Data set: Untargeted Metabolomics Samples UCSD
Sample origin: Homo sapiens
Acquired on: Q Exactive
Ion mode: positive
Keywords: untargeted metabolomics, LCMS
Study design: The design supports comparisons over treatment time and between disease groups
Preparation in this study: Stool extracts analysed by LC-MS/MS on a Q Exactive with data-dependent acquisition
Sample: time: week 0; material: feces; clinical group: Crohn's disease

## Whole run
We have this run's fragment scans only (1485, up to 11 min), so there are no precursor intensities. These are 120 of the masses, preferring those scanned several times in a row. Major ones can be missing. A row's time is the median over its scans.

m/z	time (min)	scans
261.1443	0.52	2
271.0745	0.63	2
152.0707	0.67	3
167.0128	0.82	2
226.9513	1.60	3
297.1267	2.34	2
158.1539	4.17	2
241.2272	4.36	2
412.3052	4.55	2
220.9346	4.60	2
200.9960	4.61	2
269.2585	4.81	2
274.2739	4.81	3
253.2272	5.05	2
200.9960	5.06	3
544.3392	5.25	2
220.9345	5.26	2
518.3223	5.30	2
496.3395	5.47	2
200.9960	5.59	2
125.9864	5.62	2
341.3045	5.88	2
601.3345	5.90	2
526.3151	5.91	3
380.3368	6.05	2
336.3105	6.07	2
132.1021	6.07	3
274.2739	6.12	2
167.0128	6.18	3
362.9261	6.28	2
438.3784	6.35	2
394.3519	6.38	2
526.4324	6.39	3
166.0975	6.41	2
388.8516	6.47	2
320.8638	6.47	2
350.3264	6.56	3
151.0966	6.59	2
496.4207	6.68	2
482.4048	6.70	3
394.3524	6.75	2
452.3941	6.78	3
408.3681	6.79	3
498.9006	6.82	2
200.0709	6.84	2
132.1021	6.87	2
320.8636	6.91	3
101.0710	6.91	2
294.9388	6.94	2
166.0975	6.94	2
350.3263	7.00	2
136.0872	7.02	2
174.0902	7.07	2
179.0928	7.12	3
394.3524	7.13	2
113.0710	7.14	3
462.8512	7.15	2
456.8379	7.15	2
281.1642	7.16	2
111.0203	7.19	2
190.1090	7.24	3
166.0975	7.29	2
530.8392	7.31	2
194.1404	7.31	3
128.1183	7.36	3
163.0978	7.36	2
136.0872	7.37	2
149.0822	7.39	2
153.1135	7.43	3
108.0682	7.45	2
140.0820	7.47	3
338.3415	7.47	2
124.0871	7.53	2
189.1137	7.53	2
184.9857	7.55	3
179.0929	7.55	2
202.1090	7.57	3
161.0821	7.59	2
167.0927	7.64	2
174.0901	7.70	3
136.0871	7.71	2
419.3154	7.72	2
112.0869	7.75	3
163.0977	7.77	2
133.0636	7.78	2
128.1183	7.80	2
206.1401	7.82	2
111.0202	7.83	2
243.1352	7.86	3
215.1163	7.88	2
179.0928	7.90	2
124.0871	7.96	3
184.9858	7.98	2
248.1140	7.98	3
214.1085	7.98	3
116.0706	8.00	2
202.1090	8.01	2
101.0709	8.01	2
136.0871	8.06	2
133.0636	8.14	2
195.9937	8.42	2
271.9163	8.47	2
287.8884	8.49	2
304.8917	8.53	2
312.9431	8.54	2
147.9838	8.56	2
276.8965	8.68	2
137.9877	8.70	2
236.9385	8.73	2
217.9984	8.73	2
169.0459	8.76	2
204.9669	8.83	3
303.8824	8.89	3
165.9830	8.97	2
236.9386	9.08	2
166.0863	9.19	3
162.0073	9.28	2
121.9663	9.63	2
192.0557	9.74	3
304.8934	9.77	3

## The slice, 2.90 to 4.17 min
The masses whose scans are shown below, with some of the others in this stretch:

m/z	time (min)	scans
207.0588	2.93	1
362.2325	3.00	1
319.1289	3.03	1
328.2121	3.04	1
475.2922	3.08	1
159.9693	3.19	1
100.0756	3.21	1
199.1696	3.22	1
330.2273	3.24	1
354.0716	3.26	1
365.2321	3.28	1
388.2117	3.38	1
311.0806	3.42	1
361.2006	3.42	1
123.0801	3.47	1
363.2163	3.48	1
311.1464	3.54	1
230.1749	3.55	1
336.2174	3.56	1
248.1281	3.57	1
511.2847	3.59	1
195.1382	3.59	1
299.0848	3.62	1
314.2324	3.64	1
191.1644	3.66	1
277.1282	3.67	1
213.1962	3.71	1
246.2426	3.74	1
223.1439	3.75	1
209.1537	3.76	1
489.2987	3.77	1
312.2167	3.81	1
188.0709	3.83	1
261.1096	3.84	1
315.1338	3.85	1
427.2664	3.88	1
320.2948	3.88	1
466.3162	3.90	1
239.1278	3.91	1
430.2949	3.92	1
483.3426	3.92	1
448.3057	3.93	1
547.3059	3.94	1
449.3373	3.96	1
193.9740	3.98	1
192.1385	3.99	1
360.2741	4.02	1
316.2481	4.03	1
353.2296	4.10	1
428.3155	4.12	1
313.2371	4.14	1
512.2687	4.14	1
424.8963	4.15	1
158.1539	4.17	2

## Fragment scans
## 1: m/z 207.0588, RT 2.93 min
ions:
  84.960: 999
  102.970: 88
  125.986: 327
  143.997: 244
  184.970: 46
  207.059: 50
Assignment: Reads as calcium adduct ion (CaC6H16N2OCl+). (p = 0.67)

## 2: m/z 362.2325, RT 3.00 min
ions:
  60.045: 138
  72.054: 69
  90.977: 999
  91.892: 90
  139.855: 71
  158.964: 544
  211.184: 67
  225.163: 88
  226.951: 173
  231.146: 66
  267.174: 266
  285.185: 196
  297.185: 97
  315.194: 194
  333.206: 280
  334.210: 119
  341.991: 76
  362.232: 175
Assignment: Best ion formula, uncertain: C21H32NO4+. Some main peaks are unassigned, so the spectrum may be mixed.

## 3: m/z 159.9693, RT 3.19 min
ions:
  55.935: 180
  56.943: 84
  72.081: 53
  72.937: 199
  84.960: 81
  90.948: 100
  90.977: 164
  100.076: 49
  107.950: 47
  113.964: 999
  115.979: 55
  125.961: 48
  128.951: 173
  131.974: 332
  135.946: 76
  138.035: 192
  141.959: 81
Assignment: Reads as inorganic or metal-containing ion. (p = 0.80)

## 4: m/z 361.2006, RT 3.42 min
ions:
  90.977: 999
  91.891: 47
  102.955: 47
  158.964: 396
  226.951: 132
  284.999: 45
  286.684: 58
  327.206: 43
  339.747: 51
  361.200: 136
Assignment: Ion formula C21H29O5+; adduct and structure open. A better scan would help confirm this. Some main peaks are unassigned, so the spectrum may be mixed.

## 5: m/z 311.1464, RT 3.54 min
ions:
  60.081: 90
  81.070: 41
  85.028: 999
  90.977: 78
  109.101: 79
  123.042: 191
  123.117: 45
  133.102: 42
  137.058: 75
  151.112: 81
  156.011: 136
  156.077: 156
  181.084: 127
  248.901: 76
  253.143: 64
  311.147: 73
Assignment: Best ion formula, uncertain: C14H24NaO6+. The call may need more than this one scan. (p = 0.68).
Annotated peaks: m/z 81.070 C6H9+; m/z 85.028 C4H5O2+; m/z 109.101 C8H13+; m/z 123.042 C5H8NaO2+; m/z 123.117 C9H15+; m/z 133.102 C10H13+; m/z 137.058 C6H10NaO2+; m/z 151.112 C10H15O+; m/z 181.084 C8H14NaO3+; m/z 253.143 C14H21O4+; m/z 311.147 precursor

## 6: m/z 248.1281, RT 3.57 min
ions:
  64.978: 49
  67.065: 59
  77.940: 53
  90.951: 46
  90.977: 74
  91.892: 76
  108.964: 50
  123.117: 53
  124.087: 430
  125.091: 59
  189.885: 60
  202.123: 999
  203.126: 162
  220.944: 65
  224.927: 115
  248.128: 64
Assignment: C14H18NO3+; most likely C14H17NO3 as [M+H]+. No structure assigned. (p = 0.91). Likely class: Carboxylic acids and derivatives. A better scan would help confirm this.
Annotated peaks: m/z 123.117 C9H15+; m/z 202.123 C13H16NO+ loss of CH2O2; m/z 248.128 precursor
Structure candidates for C14H17NO3 [M+H]+, most likely first: 39% 2-(4-oxopent-2-en-2-ylamino)-3-phenylpropanoic acid, CC(=O)C=C(C)NC(Cc1ccccc1)C(=O)O; 61% something else

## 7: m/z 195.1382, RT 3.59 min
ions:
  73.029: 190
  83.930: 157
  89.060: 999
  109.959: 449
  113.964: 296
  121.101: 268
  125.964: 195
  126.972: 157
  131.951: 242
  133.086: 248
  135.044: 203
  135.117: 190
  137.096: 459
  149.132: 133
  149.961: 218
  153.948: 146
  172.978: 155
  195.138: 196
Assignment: C12H19O2+; most likely C12H18O2 as [M+H]+. No structure assigned. (p = 0.90).
Annotated peaks: m/z 73.029 C3H5O2+; m/z 121.101 C9H13+ loss of C3H6O2; m/z 135.117 C10H15+ loss of C2H4O2; m/z 137.096 C9H13O+ loss of C3H6O; m/z 149.132 C11H17+ loss of CH2O2; m/z 195.138 precursor

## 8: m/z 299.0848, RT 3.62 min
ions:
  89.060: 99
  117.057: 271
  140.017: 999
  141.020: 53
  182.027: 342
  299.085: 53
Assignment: C16H15N2O2S+; most likely C16H14N2O2S as [M+H]+. No structure assigned. (p = 0.99).
Annotated peaks: m/z 117.057 C8H7N+•; m/z 140.017 C6H6NOS+; m/z 182.027 C8H8NO2S+; m/z 299.085 precursor
Structure candidates for C16H14N2O2S [M+H]+, most likely first: 17% CC(=O)Nc1ccc(O)c(Sc2c[nH]c3ccccc23)c1 (in silico); 83% something else

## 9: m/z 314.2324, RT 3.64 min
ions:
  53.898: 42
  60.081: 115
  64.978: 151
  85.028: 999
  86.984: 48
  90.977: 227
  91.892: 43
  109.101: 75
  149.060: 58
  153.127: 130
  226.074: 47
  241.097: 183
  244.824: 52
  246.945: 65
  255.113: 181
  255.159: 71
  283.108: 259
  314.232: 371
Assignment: Fragments are those of a acylcarnitine. Mass fits CAR 10:1, C17H31NO4, as [M+H]+.
Annotated peaks: m/z 60.081 C3H10N+; m/z 85.028 C4H5O2+; m/z 109.101 C8H13+; m/z 149.060 C9H9O2+; m/z 153.127 C10H17O+; m/z 255.159 C14H23O4+ loss of C3H9N; m/z 314.232 precursor

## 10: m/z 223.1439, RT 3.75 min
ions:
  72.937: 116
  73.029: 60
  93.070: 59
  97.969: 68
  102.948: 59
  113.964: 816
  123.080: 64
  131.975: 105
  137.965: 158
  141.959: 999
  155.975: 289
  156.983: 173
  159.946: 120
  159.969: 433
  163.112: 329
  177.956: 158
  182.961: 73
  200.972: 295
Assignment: Best ion formula, uncertain: C12H19N2O2+. Some main peaks are unassigned, so the spectrum may be mixed.

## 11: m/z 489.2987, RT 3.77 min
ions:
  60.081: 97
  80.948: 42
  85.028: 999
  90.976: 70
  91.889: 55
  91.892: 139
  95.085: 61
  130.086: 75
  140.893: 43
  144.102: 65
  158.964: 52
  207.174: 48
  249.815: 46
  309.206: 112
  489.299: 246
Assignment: By mass alone: 144.102 C7H14NO2+, 130.086 C6H12NO2+, 95.085 C7H11+, 85.028 C4H5O2+, 60.081 C3H10N+. Commonly read as 85.028 (the acylcarnitine marker), though other structures fit. Formula candidates: C24H45N2O6S+, score 0.13.

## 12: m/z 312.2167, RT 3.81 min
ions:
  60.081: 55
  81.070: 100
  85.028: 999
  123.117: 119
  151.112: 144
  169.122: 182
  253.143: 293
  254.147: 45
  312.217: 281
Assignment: Lipid: CAR 10:2 (C17H29NO4, [M+H]+).
Annotated peaks: m/z 60.081 C3H10N+; m/z 81.070 C6H9+; m/z 85.028 C4H5O2+; m/z 123.117 C9H15+; m/z 151.112 C10H15O+; m/z 169.122 C10H17O2+; m/z 253.143 C14H21O4+ loss of C3H9N; m/z 312.217 precursor

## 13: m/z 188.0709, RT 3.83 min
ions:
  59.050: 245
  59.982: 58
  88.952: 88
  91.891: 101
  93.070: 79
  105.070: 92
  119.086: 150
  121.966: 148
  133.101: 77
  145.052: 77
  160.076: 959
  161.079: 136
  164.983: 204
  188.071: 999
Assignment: Mass differences fit CO to 160.076. Formula candidates: C11H10NO2+, score 0.78. Under C11H10NO2+: peaks explained: 160.076 C10H10NO+, 105.070 C8H9+.

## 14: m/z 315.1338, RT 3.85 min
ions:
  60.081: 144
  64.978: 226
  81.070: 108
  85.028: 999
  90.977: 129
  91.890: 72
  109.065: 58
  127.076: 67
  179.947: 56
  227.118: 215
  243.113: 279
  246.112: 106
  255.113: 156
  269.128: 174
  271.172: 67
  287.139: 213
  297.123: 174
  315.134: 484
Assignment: Ion formula C17H19N2O4+; adduct and structure open. (p = 0.98).
Annotated peaks: m/z 60.081 C3H10N+; m/z 81.070 C6H9+; m/z 85.028 C4H5O2+; m/z 109.065 C7H9O+; m/z 127.076 C7H11O2+; m/z 227.118 C14H15N2O+ loss of C3H4O3; m/z 243.113 C14H15N2O2+ loss of C3H4O2; m/z 246.112 C14H16NO3+ loss of C3H3NO; m/z 255.113 C15H15N2O2+ loss of C2H4O2; m/z 269.128 C16H17N2O2+ loss of CH2O2; m/z 287.139 C16H19N2O3+ loss of CO; m/z 297.123 C17H17N2O3+ loss of H2O; m/z 315.134 precursor

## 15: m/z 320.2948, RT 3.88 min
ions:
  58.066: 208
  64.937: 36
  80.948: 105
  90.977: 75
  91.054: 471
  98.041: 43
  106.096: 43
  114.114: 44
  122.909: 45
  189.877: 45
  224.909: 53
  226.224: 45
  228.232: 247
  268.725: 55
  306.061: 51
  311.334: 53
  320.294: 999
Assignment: Ion formula C21H38NO+; adduct and structure open. (p = 0.95). Likely class: Benzene and substituted derivatives.
Annotated peaks: m/z 58.066 C3H8N+; m/z 91.054 C7H7+; m/z 228.232 C14H30NO+ loss of C7H8; m/z 320.294 precursor
Structure candidates for C21H38NO [M]+, most likely first: 28% benzyl-(2-hydroxydodecyl)-dimethylazanium, CCCCCCCCCCC(O)C[N+](C)(C)Cc1ccccc1; 5% benzyl-(5-hydroxydodecyl)-dimethylazanium, CCCCCCCC(O)CCCC[N+](C)(C)Cc1ccccc1; 4% benzyl-(11-hydroxydodecyl)-dimethylazanium, CC(O)CCCCCCCCCC[N+](C)(C)Cc1ccccc1; 4% benzyl-(7-hydroxydodecyl)-dimethylazanium, CCCCCC(O)CCCCCC[N+](C)(C)Cc1ccccc1; 4% benzyl-(3-hydroxydodecyl)-dimethylazanium, CCCCCCCCCC(O)CC[N+](C)(C)Cc1ccccc1; 55% something else

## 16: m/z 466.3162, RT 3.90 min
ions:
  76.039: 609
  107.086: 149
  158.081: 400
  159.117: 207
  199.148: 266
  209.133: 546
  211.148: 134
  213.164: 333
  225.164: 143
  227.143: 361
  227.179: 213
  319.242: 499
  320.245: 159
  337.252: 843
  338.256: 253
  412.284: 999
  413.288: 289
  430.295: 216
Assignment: glycocholic acid, C26H43NO6, [M+H]+, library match (level 2). SMILES C(NC(=O)CCC(C)C1CCC2C3C(O)CC4CC(O)CCC4(C)C3CC(O)C12C)C(=O)O. Belongs to Steroids and steroid derivatives.
Annotated peaks: m/z 76.039 C2H6NO2+; m/z 107.086 C8H11+; m/z 158.081 C7H12NO3+ (piece *C(C)CCC(=O)NCC(=O)O); m/z 159.117 C12H15+; m/z 199.148 C15H19+; m/z 209.133 C16H17+; m/z 211.148 C16H19+; m/z 213.164 C16H21+; m/z 225.164 C17H21+; m/z 227.143 C16H19O+; m/z 227.179 C17H23+; m/z 319.242 C24H31+; m/z 337.252 C24H33O+; m/z 412.284 C26H38NO3+ loss of 3 H2O; m/z 430.295 C26H40NO4+ loss of 2 H2O

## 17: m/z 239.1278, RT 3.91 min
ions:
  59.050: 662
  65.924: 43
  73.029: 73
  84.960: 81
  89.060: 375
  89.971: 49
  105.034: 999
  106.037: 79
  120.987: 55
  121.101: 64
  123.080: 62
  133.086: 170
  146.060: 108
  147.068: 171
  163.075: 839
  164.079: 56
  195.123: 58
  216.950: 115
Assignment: C13H19O4+; most likely C13H18O4 as [M+H]+. No structure assigned. (p = 0.95).
Annotated peaks: m/z 59.050 C3H7O+; m/z 73.029 C3H5O2+; m/z 89.060 C4H9O2+; m/z 105.034 C7H5O+; m/z 121.101 C9H13+; m/z 123.080 C8H11O+; m/z 133.086 C6H13O3+; m/z 163.075 C10H11O2+ loss of C3H8O2
Structure candidates for C13H18O4 [M+H]+, most likely first: 14% 2-[2-(2-methoxyethoxy)ethoxy]-1-phenylethanone, COCCOCCOCC(=O)c1ccccc1; 9% 1-(2-hydroxypropoxy)propan-2-yl benzoate, CC(O)COCC(C)OC(=O)c1ccccc1; 77% something else

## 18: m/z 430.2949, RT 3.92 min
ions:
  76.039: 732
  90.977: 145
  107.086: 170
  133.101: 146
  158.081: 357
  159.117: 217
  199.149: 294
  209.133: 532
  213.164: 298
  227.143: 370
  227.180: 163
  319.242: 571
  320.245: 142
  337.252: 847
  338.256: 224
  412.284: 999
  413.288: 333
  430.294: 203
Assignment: Comes out with scan 16, and together they fit one molecule, C26H43NO6, as [M+H]+ there and [M+H-2H2O]+ here. So this ion is probably C26H40NO4+.
Annotated peaks: m/z 76.039 C2H6NO2+; m/z 107.086 C8H11+; m/z 133.101 C10H13+; m/z 158.081 C7H12NO3+; m/z 159.117 C12H15+; m/z 199.149 C15H19+; m/z 209.133 C16H17+; m/z 213.164 C16H21+; m/z 227.143 C16H19O+; m/z 227.180 C17H23+; m/z 319.242 C24H31+; m/z 337.252 C24H33O+ loss of C2H7NO3; m/z 412.284 C26H38NO3+ loss of H2O; m/z 430.294 precursor

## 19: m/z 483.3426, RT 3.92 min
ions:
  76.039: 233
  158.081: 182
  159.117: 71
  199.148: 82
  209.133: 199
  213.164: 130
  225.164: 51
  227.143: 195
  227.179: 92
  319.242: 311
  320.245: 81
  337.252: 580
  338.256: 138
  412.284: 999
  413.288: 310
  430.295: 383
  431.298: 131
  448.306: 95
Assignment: Appears at about the same time as scan 16, and the two masses fit one molecule, C26H43NO6, as [M+H]+ there and [M+NH4]+ here. glycocholic acid, C26H43NO6, [M+NH4]+, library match (level 2). SMILES C12CCC(C(C)CCC(=O)NCC(=O)O)C1(C)C(O)CC1C2C(O)CC2CC(O)CCC21C. Compound class: Steroids and steroid derivatives.
Annotated peaks: m/z 76.039 C2H6NO2+; m/z 158.081 C7H12NO3+ (piece *C(C)CCC(=O)NCC(=O)O); m/z 159.117 C12H15+; m/z 199.148 C15H19+; m/z 209.133 C16H17+; m/z 213.164 C16H21+; m/z 225.164 C17H21+; m/z 227.143 C16H19O+; m/z 227.179 C17H23+; m/z 319.242 C24H31+; m/z 337.252 C24H33O+; m/z 412.284 C26H38NO3+; m/z 430.295 C26H40NO4+ loss of 2 H2O + NH3

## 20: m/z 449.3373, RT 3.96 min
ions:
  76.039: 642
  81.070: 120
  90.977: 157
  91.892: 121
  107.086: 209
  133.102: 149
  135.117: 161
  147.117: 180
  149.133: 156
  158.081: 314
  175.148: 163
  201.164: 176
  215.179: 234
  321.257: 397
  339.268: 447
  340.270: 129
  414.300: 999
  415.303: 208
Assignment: Best ion formula, uncertain: C26H45N2O4+. (p = 0.54).
Annotated peaks: m/z 76.039 C2H6NO2+; m/z 81.070 C6H9+; m/z 107.086 C8H11+; m/z 133.102 C10H13+; m/z 135.117 C10H15+; m/z 147.117 C11H15+; m/z 149.133 C11H17+; m/z 158.081 C7H12NO3+; m/z 175.148 C13H19+; m/z 201.164 C15H21+; m/z 215.179 C16H23+; m/z 321.257 C24H33+; m/z 339.268 C24H35O+; m/z 414.300 C26H40NO3+ loss of H2O + NH3
Structure candidates for C26H41NO4 [M+NH4]+, most likely first: 12% CC(CCC(=O)NCC(=O)O)C1CCC2C3CC=C4CC(O)CCC4(C)C3CCC12C; 88% something else

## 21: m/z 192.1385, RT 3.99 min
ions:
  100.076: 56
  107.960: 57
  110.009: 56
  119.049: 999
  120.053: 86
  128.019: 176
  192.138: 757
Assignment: Ion formula C12H18NO+; adduct and structure open. (p = 1.00). Likely class: Benzene and substituted derivatives.
Annotated peaks: m/z 100.076 C5H10NO+ loss of C7H8; m/z 119.049 C8H7O+ loss of C4H11N; m/z 192.138 precursor

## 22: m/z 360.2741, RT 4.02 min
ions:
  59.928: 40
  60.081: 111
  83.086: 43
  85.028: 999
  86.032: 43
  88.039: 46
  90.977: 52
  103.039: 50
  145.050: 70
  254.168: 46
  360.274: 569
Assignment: Level 3: CAR 12:0;O | C19H37NO5 | [M+H]+. Only the carbons, unsaturation and extra oxygens of the chain are known.
Annotated peaks: m/z 60.081 C3H10N+; m/z 83.086 C6H11+; m/z 85.028 C4H5O2+; m/z 88.039 C3H6NO2+; m/z 103.039 C4H7O3+; m/z 145.050 C6H9O4+; m/z 360.274 precursor

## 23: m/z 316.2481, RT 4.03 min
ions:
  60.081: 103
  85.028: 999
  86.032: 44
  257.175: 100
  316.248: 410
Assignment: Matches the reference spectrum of CAR 10:0: C17H33NO4, ion [M+H]+. Belongs to acylcarnitine.
Annotated peaks: m/z 60.081 C3H10N+; m/z 85.028 C4H5O2+; m/z 257.175 C14H25O4+ loss of C3H9N; m/z 316.248 precursor

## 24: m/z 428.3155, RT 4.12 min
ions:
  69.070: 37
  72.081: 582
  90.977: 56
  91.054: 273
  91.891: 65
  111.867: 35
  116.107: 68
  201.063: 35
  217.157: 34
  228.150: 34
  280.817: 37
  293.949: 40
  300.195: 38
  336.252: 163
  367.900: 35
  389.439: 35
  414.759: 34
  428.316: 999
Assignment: Ion formula C27H42NO3+; adduct and structure open. (p = 1.00). Likely class: Benzene and substituted derivatives.
Annotated peaks: m/z 69.070 C5H9+; m/z 72.081 C4H10N+; m/z 91.054 C7H7+; m/z 116.107 C6H14NO+; m/z 300.195 C19H26NO2+; m/z 336.252 C20H34NO3+ loss of C7H8; m/z 428.316 precursor

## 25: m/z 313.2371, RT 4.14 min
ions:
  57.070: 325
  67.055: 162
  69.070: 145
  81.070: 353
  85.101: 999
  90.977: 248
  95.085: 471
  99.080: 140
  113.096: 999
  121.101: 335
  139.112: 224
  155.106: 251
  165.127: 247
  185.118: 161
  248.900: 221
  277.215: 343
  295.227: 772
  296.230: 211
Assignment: Ion formula C18H33O4+; adduct and structure open. (p = 0.99).
Annotated peaks: m/z 57.070 C4H9+; m/z 67.055 C5H7+; m/z 69.070 C5H9+; m/z 81.070 C6H9+; m/z 85.101 C6H13+; m/z 95.085 C7H11+; m/z 99.080 C6H11O+; m/z 113.096 C7H13O+; m/z 121.101 C9H13+; m/z 139.112 C9H15O+; m/z 155.106 C9H15O2+; m/z 165.127 C11H17O+; m/z 185.118 C10H17O3+; m/z 277.215 C18H29O2+ loss of 2 H2O; m/z 295.227 C18H31O3+ loss of H2O
Structure candidates for C18H32O4 [M+H]+, most likely first: 13% 10,12-dioxooctadecanoic acid, CCCCCCC(=O)CC(=O)CCCCCCCCC(=O)O; 87% something else

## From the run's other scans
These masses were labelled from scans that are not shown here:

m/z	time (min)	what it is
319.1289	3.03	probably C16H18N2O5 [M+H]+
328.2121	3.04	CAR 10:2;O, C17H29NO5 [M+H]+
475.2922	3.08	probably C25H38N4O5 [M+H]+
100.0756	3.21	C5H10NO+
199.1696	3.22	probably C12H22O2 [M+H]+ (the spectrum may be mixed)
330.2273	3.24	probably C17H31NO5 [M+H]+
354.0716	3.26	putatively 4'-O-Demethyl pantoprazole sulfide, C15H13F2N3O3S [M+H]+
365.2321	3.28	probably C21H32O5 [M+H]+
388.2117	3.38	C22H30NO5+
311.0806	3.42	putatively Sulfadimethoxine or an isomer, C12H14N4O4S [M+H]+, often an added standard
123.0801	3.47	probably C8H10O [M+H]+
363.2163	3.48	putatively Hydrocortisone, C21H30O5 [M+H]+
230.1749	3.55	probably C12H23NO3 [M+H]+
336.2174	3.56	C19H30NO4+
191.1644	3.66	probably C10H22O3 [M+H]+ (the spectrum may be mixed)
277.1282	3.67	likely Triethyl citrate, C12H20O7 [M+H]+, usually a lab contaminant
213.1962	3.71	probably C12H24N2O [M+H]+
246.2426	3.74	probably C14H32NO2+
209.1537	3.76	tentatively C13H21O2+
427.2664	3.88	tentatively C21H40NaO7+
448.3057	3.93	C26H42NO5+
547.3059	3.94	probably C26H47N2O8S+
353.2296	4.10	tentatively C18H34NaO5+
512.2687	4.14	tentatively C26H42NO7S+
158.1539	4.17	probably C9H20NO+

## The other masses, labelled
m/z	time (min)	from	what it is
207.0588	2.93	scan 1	probably a calcium adduct ion
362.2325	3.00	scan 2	tentatively C21H32NO4+ (the spectrum may be mixed)
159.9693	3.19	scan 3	probably an inorganic or metal-containing ion
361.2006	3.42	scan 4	probably C21H29O5+ (the spectrum may be mixed)
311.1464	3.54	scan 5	tentatively C14H24NaO6+
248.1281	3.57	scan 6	probably C14H17NO3 [M+H]+
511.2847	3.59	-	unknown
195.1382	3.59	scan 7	probably C12H18O2 [M+H]+
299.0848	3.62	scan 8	probably C16H14N2O2S [M+H]+
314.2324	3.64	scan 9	CAR 10:1, C17H31NO4 [M+H]+
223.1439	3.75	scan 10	tentatively C12H19N2O2+ (the spectrum may be mixed)
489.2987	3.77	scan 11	unknown
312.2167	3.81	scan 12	CAR 10:2, C17H29NO4 [M+H]+
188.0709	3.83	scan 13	unknown
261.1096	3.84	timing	probably [M+Na]+ of the molecule that gives 239.1278 (C13H18O4)
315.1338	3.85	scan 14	C17H19N2O4+
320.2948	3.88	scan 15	C21H38NO+
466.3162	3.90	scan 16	putatively glycocholic acid, C26H43NO6 [M+H]+
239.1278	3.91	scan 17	probably C13H18O4 [M+H]+
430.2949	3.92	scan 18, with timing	probably [M+H-2H2O]+ of the molecule that gives 466.3162 (putatively glycocholic acid)
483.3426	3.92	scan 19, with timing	probably [M+NH4]+ of the molecule that gives 466.3162 (putatively glycocholic acid)
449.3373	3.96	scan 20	tentatively C26H45N2O4+
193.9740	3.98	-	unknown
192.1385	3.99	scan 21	C12H18NO+
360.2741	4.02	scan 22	CAR 12:0;O, C19H37NO5 [M+H]+
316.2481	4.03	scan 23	putatively CAR 10:0, C17H33NO4 [M+H]+
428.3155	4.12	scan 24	C27H42NO3+
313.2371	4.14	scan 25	C18H33O4+
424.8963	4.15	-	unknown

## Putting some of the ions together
- At 3.90 min, 3 masses probably come from one molecule, putatively glycocholic acid (C26H43NO6): 466.3162 [M+H]+, 483.3426 [M+NH4]+ and 430.2949 [M+H-2H2O]+.
- At 3.91 min, 2 masses probably come from one molecule, C13H18O4: 239.1278 [M+H]+ and 261.1096 [M+Na]+.